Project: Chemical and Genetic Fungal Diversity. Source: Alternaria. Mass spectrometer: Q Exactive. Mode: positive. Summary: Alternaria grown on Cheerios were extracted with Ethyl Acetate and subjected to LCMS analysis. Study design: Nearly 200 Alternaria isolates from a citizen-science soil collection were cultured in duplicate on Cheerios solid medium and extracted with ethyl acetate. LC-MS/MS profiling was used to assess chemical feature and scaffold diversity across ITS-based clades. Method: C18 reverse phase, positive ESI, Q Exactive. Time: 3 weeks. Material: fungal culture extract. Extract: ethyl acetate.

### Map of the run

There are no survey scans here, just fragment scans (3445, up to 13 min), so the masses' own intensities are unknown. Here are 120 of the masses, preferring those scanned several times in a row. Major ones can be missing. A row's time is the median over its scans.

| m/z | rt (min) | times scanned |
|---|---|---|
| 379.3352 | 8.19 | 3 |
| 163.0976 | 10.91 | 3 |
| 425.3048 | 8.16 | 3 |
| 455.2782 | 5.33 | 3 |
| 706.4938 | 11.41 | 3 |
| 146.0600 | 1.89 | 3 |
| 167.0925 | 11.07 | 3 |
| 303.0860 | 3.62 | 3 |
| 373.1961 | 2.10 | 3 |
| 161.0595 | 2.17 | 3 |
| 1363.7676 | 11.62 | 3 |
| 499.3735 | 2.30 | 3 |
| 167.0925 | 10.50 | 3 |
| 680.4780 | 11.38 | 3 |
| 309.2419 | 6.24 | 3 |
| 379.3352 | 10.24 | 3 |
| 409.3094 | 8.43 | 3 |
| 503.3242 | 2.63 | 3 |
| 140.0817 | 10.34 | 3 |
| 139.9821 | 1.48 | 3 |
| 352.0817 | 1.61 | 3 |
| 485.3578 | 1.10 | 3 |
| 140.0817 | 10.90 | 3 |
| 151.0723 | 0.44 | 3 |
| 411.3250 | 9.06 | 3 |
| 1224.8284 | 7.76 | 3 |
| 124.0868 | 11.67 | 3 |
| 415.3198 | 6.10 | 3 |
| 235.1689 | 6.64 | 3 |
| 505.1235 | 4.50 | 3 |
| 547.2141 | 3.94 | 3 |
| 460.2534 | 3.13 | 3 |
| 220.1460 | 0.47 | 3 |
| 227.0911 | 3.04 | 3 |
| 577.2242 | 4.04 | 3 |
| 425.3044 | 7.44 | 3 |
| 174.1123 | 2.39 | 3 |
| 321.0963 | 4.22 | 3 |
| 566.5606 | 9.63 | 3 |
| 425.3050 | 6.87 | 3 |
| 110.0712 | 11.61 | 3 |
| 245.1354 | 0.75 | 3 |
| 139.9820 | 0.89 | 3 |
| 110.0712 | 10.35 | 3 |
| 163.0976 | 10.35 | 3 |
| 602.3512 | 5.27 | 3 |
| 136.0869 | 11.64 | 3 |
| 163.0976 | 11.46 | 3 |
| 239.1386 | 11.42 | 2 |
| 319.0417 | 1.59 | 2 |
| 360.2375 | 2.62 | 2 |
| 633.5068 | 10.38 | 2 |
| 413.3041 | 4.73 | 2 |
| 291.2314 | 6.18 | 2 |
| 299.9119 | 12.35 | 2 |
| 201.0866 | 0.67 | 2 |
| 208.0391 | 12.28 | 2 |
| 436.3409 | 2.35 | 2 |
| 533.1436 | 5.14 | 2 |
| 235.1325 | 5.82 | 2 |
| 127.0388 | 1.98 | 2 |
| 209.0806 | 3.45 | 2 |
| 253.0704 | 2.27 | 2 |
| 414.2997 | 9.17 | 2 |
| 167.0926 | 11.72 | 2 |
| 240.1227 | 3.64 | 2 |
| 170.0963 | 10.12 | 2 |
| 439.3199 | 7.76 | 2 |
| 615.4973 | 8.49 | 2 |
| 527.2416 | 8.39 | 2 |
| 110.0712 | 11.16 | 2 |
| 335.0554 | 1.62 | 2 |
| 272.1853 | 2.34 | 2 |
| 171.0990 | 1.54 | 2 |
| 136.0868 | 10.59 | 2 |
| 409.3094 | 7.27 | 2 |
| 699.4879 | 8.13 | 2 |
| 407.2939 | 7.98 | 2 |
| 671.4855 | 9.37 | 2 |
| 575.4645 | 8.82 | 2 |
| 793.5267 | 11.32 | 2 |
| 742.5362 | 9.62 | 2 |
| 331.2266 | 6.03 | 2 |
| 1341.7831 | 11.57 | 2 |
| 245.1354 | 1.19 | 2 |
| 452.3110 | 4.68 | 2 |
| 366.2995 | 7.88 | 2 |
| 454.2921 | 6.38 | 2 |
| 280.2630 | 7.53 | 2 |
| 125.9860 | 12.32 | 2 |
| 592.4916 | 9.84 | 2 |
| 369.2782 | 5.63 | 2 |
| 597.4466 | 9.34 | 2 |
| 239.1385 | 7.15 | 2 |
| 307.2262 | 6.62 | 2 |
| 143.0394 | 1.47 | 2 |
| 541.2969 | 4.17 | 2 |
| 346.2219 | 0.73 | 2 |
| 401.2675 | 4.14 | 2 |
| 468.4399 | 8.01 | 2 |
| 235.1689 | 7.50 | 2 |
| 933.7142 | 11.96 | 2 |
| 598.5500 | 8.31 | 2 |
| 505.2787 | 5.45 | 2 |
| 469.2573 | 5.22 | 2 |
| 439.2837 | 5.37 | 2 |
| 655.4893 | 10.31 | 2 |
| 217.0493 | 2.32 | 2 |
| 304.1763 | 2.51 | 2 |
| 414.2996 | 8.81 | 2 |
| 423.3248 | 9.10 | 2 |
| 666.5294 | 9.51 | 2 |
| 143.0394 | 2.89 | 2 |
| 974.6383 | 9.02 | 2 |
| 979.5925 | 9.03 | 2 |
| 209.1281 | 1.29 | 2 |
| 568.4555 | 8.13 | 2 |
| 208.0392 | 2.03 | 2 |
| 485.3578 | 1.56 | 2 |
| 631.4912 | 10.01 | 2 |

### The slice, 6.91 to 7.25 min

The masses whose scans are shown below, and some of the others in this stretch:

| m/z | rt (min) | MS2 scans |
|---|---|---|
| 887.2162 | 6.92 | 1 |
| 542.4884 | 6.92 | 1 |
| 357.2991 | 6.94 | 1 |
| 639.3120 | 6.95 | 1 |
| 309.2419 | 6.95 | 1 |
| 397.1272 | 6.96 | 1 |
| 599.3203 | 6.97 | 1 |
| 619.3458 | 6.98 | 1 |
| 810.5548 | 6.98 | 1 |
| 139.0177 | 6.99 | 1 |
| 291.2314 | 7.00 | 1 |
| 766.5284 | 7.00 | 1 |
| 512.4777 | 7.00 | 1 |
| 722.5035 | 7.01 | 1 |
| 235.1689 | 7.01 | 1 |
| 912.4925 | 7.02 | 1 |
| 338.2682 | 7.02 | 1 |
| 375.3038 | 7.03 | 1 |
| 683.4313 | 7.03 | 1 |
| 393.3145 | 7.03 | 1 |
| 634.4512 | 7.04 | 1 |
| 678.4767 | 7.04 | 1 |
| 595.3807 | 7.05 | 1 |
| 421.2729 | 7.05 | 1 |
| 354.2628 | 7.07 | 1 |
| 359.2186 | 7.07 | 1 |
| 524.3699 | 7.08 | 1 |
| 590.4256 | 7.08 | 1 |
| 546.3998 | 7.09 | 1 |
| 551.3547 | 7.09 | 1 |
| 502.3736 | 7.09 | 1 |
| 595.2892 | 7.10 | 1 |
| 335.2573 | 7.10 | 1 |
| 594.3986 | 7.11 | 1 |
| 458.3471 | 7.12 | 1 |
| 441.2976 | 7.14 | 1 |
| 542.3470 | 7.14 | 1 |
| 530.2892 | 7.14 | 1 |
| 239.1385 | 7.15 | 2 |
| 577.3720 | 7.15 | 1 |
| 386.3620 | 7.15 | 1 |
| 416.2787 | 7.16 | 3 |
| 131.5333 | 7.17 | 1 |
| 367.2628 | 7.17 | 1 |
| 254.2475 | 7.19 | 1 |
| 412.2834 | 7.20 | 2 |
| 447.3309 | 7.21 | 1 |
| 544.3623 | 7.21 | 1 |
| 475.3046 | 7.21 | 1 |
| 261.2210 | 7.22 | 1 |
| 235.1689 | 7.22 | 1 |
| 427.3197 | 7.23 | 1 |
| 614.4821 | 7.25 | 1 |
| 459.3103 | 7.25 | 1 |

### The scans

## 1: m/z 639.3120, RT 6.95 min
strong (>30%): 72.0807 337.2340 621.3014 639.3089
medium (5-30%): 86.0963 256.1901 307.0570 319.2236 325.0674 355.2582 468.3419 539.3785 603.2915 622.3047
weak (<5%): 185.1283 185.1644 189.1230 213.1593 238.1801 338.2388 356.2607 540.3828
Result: Neutral losses: H2O to 621.3014, 2 H2O to 603.2915. Fragments with one fitting formula: 86.0963 C5H12N+, 72.0807 C4H10N+. Possible markers: 86.0963 (leucine or isoleucine immonium).

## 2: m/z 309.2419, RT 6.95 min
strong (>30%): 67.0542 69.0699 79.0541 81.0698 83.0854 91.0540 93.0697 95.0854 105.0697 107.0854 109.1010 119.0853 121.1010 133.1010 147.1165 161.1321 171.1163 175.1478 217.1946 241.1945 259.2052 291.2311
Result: The ion is C19H33O3+. Confidence 1.00.
Peaks: 67.0542 C5H7+; 69.0699 C5H9+; 79.0541 C6H7+; 81.0698 C6H9+; 83.0854 C6H11+; 91.0540 C7H7+; 93.0697 C7H9+; 95.0854 C7H11+; 105.0697 C8H9+; 107.0854 C8H11+; 109.1010 C8H13+; 119.0853 C9H11+; 133.1010 C10H13+; 147.1165 C11H15+; 161.1321 C12H17+; 175.1478 C13H19+; 217.1946 C16H25+; 241.1945 C18H25+; 259.2052 C18H27O+; 291.2311 C19H31O2+

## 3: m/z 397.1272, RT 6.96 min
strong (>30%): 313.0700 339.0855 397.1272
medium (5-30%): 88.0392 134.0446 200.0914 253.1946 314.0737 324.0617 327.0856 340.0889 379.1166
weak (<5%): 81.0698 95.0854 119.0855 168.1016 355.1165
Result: Ion C22H21O7+, likely [M+H]+ of C22H20O7; structure open. Confidence 0.99. Likely class: Anthracenes.
Peaks: 95.0854 C7H11+; 313.0700 C17H13O6+; 327.0856 C18H15O6+; 339.0855 C19H15O6+; 355.1165 C20H19O6+; 379.1166 C22H19O6+; 397.1272 precursor

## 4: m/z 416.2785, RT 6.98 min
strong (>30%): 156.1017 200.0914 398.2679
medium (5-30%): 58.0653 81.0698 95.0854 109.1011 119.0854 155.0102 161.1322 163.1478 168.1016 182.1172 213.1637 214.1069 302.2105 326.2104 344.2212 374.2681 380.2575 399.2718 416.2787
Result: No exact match. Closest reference: a known compound, CCC(C)c1c(O)c(C(=O)C2C3C(C)CC(C)CC3C=CC2C2(C)OC2C)c(O)n1C ([M+H]+ 430.2952), shifted by -14.0157 (-CH2). Likely C25H37NO4, observed as [M+H]+. Most simply one CH2 fewer (demethylated form or lower homolog), position undetermined. The link is tentative.
Peaks: 81.0698 C6H9+; 95.0854 C7H11+; 109.1011 C8H13+; 119.0854 C9H11+; 156.1017 C8H14NO2+; 161.1322 C12H17+; 163.1478 C12H19+; 168.1016 C9H14NO2+; 182.1172 C10H16NO2+; 200.0914 C9H14NO4+; 213.1637 C16H21+; 214.1069 C10H16NO4+; 302.2105 C19H28NO2+; 326.2104 C21H28NO2+; 344.2212 C21H30NO3+; 374.2681 C23H36NO3+; 380.2575 C25H34NO2+; 398.2679 C25H36NO3+; 416.2787 precursor

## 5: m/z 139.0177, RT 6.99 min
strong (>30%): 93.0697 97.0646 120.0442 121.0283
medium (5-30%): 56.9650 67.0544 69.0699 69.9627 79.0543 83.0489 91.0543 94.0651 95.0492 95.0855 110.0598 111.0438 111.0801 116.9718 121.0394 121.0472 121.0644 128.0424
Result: Likely calcium adduct ion: CaC4H7N2O+. A better scan would help confirm this. Confidence 0.77.

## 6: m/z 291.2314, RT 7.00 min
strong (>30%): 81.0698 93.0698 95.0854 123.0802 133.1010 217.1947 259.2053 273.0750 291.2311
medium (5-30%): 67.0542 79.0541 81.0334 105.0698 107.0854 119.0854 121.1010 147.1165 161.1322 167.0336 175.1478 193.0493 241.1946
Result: The ion is C19H31O2+. May be an in-source fragment. Confidence 1.00.
Peaks: 67.0542 C5H7+; 79.0541 C6H7+; 81.0334 C5H5O+; 81.0698 C6H9+; 93.0698 C7H9+; 95.0854 C7H11+; 105.0698 C8H9+; 107.0854 C8H11+; 119.0854 C9H11+; 123.0802 C8H11O+; 133.1010 C10H13+; 147.1165 C11H15+; 161.1322 C12H17+; 175.1478 C13H19+; 217.1947 C16H25+; 241.1946 C18H25+; 259.2053 C18H27O+; 291.2311 precursor

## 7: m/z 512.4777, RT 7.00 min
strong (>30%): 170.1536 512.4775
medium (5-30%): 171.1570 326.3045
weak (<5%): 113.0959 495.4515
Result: Tentative composition C30H62N3O3+. Confidence 0.67.
Peaks: 113.0959 C7H13O+; 170.1536 C10H20NO+; 326.3045 C20H40NO2+; 512.4775 precursor

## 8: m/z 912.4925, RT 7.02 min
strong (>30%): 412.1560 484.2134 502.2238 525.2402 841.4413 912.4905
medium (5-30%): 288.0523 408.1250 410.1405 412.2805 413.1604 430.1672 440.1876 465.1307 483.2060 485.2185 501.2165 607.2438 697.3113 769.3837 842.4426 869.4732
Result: No annotation.

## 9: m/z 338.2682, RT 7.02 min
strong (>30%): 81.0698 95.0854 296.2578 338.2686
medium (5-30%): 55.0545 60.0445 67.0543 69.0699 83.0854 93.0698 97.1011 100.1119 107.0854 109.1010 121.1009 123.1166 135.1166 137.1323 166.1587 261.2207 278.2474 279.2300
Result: The ion is C20H36NO3+. Confidence 1.00.
Peaks: 55.0545 C4H7+; 60.0445 C2H6NO+; 67.0543 C5H7+; 69.0699 C5H9+; 81.0698 C6H9+; 83.0854 C6H11+; 93.0698 C7H9+; 95.0854 C7H11+; 97.1011 C7H13+; 100.1119 C6H14N+; 107.0854 C8H11+; 109.1010 C8H13+; 123.1166 C9H15+; 135.1166 C10H15+; 137.1323 C10H17+; 166.1587 C11H20N+; 261.2207 C18H29O+; 278.2474 C18H32NO+; 296.2578 C18H34NO2+; 338.2686 precursor

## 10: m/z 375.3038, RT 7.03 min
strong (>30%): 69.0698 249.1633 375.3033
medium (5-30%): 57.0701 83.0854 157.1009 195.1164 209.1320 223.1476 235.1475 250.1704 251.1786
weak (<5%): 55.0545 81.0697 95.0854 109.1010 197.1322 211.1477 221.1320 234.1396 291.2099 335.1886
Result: The ion is C28H39+. Confidence 1.00.
Peaks: 55.0545 C4H7+; 57.0701 C4H9+; 69.0698 C5H9+; 81.0697 C6H9+; 83.0854 C6H11+; 95.0854 C7H11+; 109.1010 C8H13+; 157.1009 C12H13+; 195.1164 C15H15+; 197.1322 C15H17+; 209.1320 C16H17+; 211.1477 C16H19+; 221.1320 C17H17+; 223.1476 C17H19+; 235.1475 C18H19+; 249.1633 C19H21+; 250.1704 C19H22+•; 251.1786 C19H23+; 291.2099 C22H27+; 375.3033 precursor

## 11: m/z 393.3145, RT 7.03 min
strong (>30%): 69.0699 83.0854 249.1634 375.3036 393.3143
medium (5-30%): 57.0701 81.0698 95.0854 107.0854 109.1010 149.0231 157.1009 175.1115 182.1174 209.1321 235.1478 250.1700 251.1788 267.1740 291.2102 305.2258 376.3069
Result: The ion is C28H41O+. Confidence 0.96. Likely class: Steroids and steroid derivatives.
Peaks: 57.0701 C4H9+; 69.0699 C5H9+; 81.0698 C6H9+; 83.0854 C6H11+; 95.0854 C7H11+; 107.0854 C8H11+; 109.1010 C8H13+; 157.1009 C12H13+; 175.1115 C12H15O+; 209.1321 C16H17+; 235.1478 C18H19+; 249.1634 C19H21+; 251.1788 C19H23+; 267.1740 C19H23O+; 291.2102 C22H27+; 305.2258 C23H29+; 375.3036 C28H39+; 393.3143 precursor

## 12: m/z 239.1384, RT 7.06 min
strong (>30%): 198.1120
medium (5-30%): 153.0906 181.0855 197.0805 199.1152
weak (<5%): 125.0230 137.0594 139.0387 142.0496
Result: Tentative composition C12H19N2O3+. Confidence 0.87.
Peaks: 142.0496 C6H8NO3+; 153.0906 C9H13O2+; 181.0855 C10H13O3+; 198.1120 C10H16NO3+

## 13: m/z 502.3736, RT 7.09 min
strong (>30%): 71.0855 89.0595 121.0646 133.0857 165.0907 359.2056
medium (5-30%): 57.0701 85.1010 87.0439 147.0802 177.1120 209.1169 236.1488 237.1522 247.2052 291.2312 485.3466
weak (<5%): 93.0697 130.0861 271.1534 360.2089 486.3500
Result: Ion C27H52NO7+, likely [M+NH4]+ of C27H48O7; structure open. Confidence 0.98. Likely class: Benzene and substituted derivatives.
Peaks: 57.0701 C4H9+; 71.0855 C5H11+; 85.1010 C6H13+; 87.0439 C4H7O2+; 93.0697 C7H9+; 121.0646 C8H9O+; 147.0802 C10H11O+; 165.0907 C10H13O2+; 209.1169 C12H17O3+; 236.1488 C10H22NO5+; 247.2052 C17H27O+; 271.1534 C14H23O5+; 359.2056 C18H31O7+; 485.3466 C27H49O7+
Candidates for C27H48O7 [M+NH4]+, with the chance of each: CCCCCCC(C)(C)c1ccc(OCCOCCOCCOCCOCCOCCO)cc1, p=0.21; CCCCCCCCCc1ccc(OCCOCCOCCOCCOCCOCCO)cc1, p=0.14; none of these, p=0.65

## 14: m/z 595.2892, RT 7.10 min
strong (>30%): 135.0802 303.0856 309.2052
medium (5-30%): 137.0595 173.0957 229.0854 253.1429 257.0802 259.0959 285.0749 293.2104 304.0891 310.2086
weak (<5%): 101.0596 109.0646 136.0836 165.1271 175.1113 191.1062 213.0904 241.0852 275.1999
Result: Tentative composition C34H43O9+. Confidence 0.76. Likely class: Benzene and substituted derivatives.
Peaks: 101.0596 C5H9O2+; 109.0646 C7H9O+; 135.0802 C9H11O+; 137.0595 C8H9O2+; 165.1271 C11H17O+; 173.0957 C12H13O+; 191.1062 C12H15O2+; 229.0854 C14H13O3+; 253.1429 C14H21O4+; 257.0802 C15H13O4+; 259.0959 C15H15O4+; 285.0749 C16H13O5+; 293.2104 C18H29O3+; 303.0856 C16H15O6+; 309.2052 C18H29O4+

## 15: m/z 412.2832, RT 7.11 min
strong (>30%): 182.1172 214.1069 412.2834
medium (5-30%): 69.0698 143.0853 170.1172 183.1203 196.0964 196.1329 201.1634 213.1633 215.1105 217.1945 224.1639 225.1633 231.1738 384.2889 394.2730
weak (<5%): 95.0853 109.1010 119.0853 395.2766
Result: The ion is C26H38NO3+. Confidence 0.99. Likely class: Prenol lipids.
Peaks: 69.0698 C5H9+; 95.0853 C7H11+; 109.1010 C8H13+; 119.0853 C9H11+; 143.0853 C11H11+; 170.1172 C9H16NO2+; 182.1172 C10H16NO2+; 196.0964 C10H14NO3+; 196.1329 C11H18NO2+; 201.1634 C15H21+; 213.1633 C16H21+; 217.1945 C16H25+; 224.1639 C13H22NO2+; 225.1633 C17H21+; 231.1738 C16H23O+; 384.2889 C25H38NO2+; 394.2730 C26H36NO2+; 412.2834 precursor

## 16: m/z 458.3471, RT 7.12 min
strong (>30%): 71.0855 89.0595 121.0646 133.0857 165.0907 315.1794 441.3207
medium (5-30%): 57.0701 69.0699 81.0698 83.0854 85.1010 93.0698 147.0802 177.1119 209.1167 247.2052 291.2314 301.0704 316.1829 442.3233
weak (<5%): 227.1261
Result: Ion C25H48NO6+, likely [M+NH4]+ of C25H44O6; structure open. Confidence 0.97. Likely class: Benzene and substituted derivatives.
Peaks: 57.0701 C4H9+; 69.0699 C5H9+; 71.0855 C5H11+; 81.0698 C6H9+; 83.0854 C6H11+; 85.1010 C6H13+; 93.0698 C7H9+; 121.0646 C8H9O+; 147.0802 C10H11O+; 165.0907 C10H13O2+; 209.1167 C12H17O3+; 247.2052 C17H27O+; 315.1794 C16H27O6+; 441.3207 C25H45O6+
Candidates for C25H44O6 [M+NH4]+, with the chance of each: CCCCCCC(C)(C)c1ccc(OCCOCCOCCOCCOCCO)cc1, p=0.28; CCCCCCCCCc1ccc(OCCOCCOCCOCCOCCO)cc1, p=0.14; none of these, p=0.58

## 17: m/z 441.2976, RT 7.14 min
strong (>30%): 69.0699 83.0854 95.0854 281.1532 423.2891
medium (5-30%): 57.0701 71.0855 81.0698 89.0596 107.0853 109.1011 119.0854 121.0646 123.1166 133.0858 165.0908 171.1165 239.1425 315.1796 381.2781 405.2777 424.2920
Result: Neutral losses: 2 H2O to 405.2777. Fragments with one fitting formula: 171.1165 C13H15+, 133.0858 C6H13O3+, 123.1166 C9H15+, 121.0646 C8H9O+, 119.0854 C9H11+, 109.1011 C8H13+, 107.0853 C8H11+, 95.0854 C7H11+, 89.0596 C4H9O2+, 83.0854 C6H11+, 81.0698 C6H9+, 71.0855 C5H11+, 69.0699 C5H9+, 57.0701 C4H9+. Possible markers: 133.0858 (polyethylene glycol unit), 89.0596 (polyethylene glycol unit).

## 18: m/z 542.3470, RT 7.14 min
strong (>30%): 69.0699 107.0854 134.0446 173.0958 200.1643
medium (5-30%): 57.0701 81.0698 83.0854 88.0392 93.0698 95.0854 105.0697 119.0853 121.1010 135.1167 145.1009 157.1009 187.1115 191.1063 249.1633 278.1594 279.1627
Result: Candidate ion formulas, none certain: C32H48NO6+, score 0.89. If C32H48NO6+: assigned ions: 278.1594 C12H24NO6+, 249.1633 C19H21+, 200.1643 C11H22NO2+, 191.1063 C12H15O2+, 187.1115 C13H15O+, 173.0958 C12H13O+, 157.1009 C12H13+, 145.1009 C11H13+, 135.1167 C10H15+, 134.0446 C4H8NO4+, 119.0853 C9H11+, 107.0854 C8H11+, 105.0697 C8H9+, 95.0854 C7H11+, 93.0698 C7H9+, 88.0392 C3H6NO2+, 83.0854 C6H11+, 81.0698 C6H9+, 69.0699 C5H9+, 57.0701 C4H9+.

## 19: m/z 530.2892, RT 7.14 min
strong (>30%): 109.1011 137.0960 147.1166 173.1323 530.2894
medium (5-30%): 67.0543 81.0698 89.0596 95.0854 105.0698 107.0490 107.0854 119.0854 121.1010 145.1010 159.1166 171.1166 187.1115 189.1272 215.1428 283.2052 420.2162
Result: Fragments with one fitting formula: 173.1323 C13H17+, 171.1166 C13H15+, 159.1166 C12H15+, 147.1166 C11H15+, 145.1010 C11H13+, 137.0960 C9H13O+, 119.0854 C9H11+, 109.1011 C8H13+, 107.0854 C8H11+, 107.0490 C7H7O+, 105.0698 C8H9+, 95.0854 C7H11+, 89.0596 C4H9O2+, 81.0698 C6H9+, 67.0543 C5H7+. Possible markers: 89.0596 (polyethylene glycol unit).

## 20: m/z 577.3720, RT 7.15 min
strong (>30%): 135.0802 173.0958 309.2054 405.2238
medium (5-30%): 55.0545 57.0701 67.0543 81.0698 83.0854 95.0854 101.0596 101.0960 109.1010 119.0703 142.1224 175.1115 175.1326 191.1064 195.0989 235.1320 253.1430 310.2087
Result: Ion C33H53O8+, likely [M+H]+ of C33H52O8; structure open. Confidence 0.79.
Peaks: 55.0545 C4H7+; 57.0701 C4H9+; 67.0543 C5H7+; 81.0698 C6H9+; 83.0854 C6H11+; 95.0854 C7H11+; 101.0596 C5H9O2+; 101.0960 C6H13O+; 109.1010 C8H13+; 119.0703 C5H11O3+; 135.0802 C9H11O+; 173.0958 C12H13O+; 175.1115 C12H15O+; 175.1326 C9H19O3+; 191.1064 C12H15O2+; 235.1320 C14H19O3+; 253.1430 C14H21O4+; 309.2054 C18H29O4+
Candidates for C33H52O8 [M+H]+, with the chance of each: CCCCOCCOCC(O)COc1ccc(C(C)(C)c2ccc(OCC(O)COCCOCCCC)cc2)cc1 (in silico), p=0.17; none of these, p=0.83

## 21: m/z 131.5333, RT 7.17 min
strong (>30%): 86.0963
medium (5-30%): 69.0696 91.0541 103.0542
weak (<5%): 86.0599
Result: Unassigned.

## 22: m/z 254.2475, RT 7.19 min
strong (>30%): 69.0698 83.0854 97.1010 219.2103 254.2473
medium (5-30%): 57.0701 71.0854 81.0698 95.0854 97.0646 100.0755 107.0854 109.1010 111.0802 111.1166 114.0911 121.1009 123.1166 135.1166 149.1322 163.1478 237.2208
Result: Ion C16H32NO+, likely [M+H]+ of C16H31NO; structure open. Confidence 0.75.
Peaks: 57.0701 C4H9+; 69.0698 C5H9+; 71.0854 C5H11+; 81.0698 C6H9+; 83.0854 C6H11+; 95.0854 C7H11+; 97.0646 C6H9O+; 97.1010 C7H13+; 100.0755 C5H10NO+; 107.0854 C8H11+; 109.1010 C8H13+; 111.0802 C7H11O+; 111.1166 C8H15+; 114.0911 C6H12NO+; 123.1166 C9H15+; 135.1166 C10H15+; 219.2103 C16H27+; 237.2208 C16H29O+; 254.2473 precursor

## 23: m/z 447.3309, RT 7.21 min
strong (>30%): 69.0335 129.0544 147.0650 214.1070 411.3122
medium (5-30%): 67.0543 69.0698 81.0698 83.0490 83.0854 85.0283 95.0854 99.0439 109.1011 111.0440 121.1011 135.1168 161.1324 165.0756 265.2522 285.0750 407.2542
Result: Ion C24H47O7+, likely [M+H]+ of C24H46O7; structure open. Confidence 0.95.
Peaks: 67.0543 C5H7+; 69.0335 C4H5O+; 69.0698 C5H9+; 81.0698 C6H9+; 83.0490 C5H7O+; 83.0854 C6H11+; 85.0283 C4H5O2+; 95.0854 C7H11+; 99.0439 C5H7O2+; 109.1011 C8H13+; 111.0440 C6H7O2+; 129.0544 C6H9O3+; 135.1168 C10H15+; 147.0650 C6H11O4+; 161.1324 C12H17+; 165.0756 C6H13O5+; 265.2522 C18H33O+

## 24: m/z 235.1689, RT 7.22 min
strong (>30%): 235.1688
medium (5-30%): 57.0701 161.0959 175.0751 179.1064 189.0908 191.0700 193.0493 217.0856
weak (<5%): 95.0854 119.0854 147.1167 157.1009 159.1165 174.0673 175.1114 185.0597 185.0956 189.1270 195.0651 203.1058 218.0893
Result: Ion C15H23O2+, likely [M+H]+ of C15H22O2; structure open.

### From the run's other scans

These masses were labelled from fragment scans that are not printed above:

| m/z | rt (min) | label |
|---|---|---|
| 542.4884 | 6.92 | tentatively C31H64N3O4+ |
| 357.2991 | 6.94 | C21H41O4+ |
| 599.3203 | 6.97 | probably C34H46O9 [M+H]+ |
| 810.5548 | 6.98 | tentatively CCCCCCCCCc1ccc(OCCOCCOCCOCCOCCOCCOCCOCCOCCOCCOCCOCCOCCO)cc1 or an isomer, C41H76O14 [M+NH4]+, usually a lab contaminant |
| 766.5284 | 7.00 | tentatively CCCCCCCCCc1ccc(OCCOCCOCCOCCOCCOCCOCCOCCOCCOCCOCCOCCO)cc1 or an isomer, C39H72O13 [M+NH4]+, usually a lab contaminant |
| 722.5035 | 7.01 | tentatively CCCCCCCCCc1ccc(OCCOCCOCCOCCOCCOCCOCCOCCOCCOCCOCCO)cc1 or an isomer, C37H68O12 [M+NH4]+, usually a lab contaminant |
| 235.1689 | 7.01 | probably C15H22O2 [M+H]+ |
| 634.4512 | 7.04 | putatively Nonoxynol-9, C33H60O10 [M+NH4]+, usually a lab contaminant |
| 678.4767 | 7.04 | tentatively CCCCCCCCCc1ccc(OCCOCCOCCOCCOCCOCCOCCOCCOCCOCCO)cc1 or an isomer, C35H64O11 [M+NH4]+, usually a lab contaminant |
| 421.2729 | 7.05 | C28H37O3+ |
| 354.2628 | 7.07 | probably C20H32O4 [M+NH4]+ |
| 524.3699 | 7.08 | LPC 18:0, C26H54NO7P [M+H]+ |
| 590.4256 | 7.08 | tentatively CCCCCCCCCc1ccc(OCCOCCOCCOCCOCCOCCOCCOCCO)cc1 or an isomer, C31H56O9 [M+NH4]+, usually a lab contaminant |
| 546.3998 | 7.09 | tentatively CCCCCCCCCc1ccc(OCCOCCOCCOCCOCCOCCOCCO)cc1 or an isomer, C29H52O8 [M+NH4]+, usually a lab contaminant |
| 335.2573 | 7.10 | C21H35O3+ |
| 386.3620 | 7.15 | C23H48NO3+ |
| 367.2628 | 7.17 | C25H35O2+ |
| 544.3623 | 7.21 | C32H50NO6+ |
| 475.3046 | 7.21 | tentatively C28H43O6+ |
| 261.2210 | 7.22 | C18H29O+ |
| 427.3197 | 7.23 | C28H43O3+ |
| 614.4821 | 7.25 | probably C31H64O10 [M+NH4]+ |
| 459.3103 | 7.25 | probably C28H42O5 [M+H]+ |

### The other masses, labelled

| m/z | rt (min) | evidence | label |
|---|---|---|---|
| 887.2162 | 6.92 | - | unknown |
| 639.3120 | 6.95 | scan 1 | unknown |
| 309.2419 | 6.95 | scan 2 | C19H33O3+ |
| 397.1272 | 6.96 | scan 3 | probably C22H20O7 [M+H]+ |
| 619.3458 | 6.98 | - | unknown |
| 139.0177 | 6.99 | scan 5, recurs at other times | probably a calcium adduct ion (perhaps background, or a peak's tail) |
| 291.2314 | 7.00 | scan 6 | C19H31O2+ |
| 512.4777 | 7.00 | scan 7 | tentatively C30H62N3O3+ |
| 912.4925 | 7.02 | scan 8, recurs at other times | unknown (perhaps background, or a peak's tail) |
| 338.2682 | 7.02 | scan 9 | C20H36NO3+ |
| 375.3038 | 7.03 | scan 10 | C28H39+ |
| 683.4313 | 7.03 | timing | probably [M+Na]+ of the molecule that gives 678.4767 (C35H64O11), usually a lab contaminant |
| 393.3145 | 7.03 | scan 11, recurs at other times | C28H41O+ (perhaps background, or a peak's tail) |
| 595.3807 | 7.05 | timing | probably [M+Na]+ of the molecule that gives 590.4256 (tentatively CCCCCCCCCc1ccc(OCCOCCOCCOCCOCCOCCOCCOCCO)cc1 or an isomer), usually a lab contaminant |
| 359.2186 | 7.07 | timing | probably [M+Na]+ of the molecule that gives 354.2628 (C20H32O4) |
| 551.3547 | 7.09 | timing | probably [M+Na]+ of the molecule that gives 546.3998 (tentatively CCCCCCCCCc1ccc(OCCOCCOCCOCCOCCOCCOCCO)cc1 or an isomer), usually a lab contaminant |
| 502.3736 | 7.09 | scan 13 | probably C27H48O7 [M+NH4]+ |
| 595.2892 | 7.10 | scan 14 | tentatively C34H43O9+ |
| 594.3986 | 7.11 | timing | probably [M+NH4]+ of the molecule that gives 577.3720 (C33H52O8) |
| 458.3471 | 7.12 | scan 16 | probably C25H44O6 [M+NH4]+ |
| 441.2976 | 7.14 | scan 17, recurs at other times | unknown (perhaps background, or a peak's tail) |
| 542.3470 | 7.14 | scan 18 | unknown |
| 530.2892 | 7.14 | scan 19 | unknown |
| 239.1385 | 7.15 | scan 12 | tentatively C12H19N2O3+ |
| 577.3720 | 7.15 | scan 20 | probably C33H52O8 [M+H]+ |
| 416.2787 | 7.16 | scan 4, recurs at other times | probably C25H37NO4 [M+H]+ (perhaps background, or a peak's tail) |
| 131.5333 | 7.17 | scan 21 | unknown |
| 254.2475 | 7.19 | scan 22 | probably C16H31NO [M+H]+ |
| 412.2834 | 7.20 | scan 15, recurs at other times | C26H38NO3+ (perhaps background, or a peak's tail) |
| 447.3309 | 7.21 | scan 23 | probably C24H46O7 [M+H]+ |
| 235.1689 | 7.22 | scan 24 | probably C15H22O2 [M+H]+ |

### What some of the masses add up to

- At 7.04 min, 2 masses probably come from one molecule, tentatively CCCCCCCCCc1ccc(OCCOCCOCCOCCOCCOCCOCCOCCOCCOCCO)cc1 or an isomer (C35H64O11), usually a lab contaminant: 678.4767 [M+NH4]+ and 683.4313 [M+Na]+.
- At 7.07 min, 2 masses probably come from one molecule, C20H32O4: 354.2628 [M+NH4]+ and 359.2186 [M+Na]+.
- At 7.08 min, 2 masses probably come from one molecule, tentatively CCCCCCCCCc1ccc(OCCOCCOCCOCCOCCOCCOCCOCCO)cc1 or an isomer (C31H56O9), usually a lab contaminant: 590.4256 [M+NH4]+ and 595.3807 [M+Na]+.
- At 7.09 min, 2 masses probably come from one molecule, tentatively CCCCCCCCCc1ccc(OCCOCCOCCOCCOCCOCCOCCO)cc1 or an isomer (C29H52O8), usually a lab contaminant: 546.3998 [M+NH4]+ and 551.3547 [M+Na]+.
- At 7.15 min, 2 masses probably come from one molecule, C33H52O8: 577.3720 [M+H]+ and 594.3986 [M+NH4]+.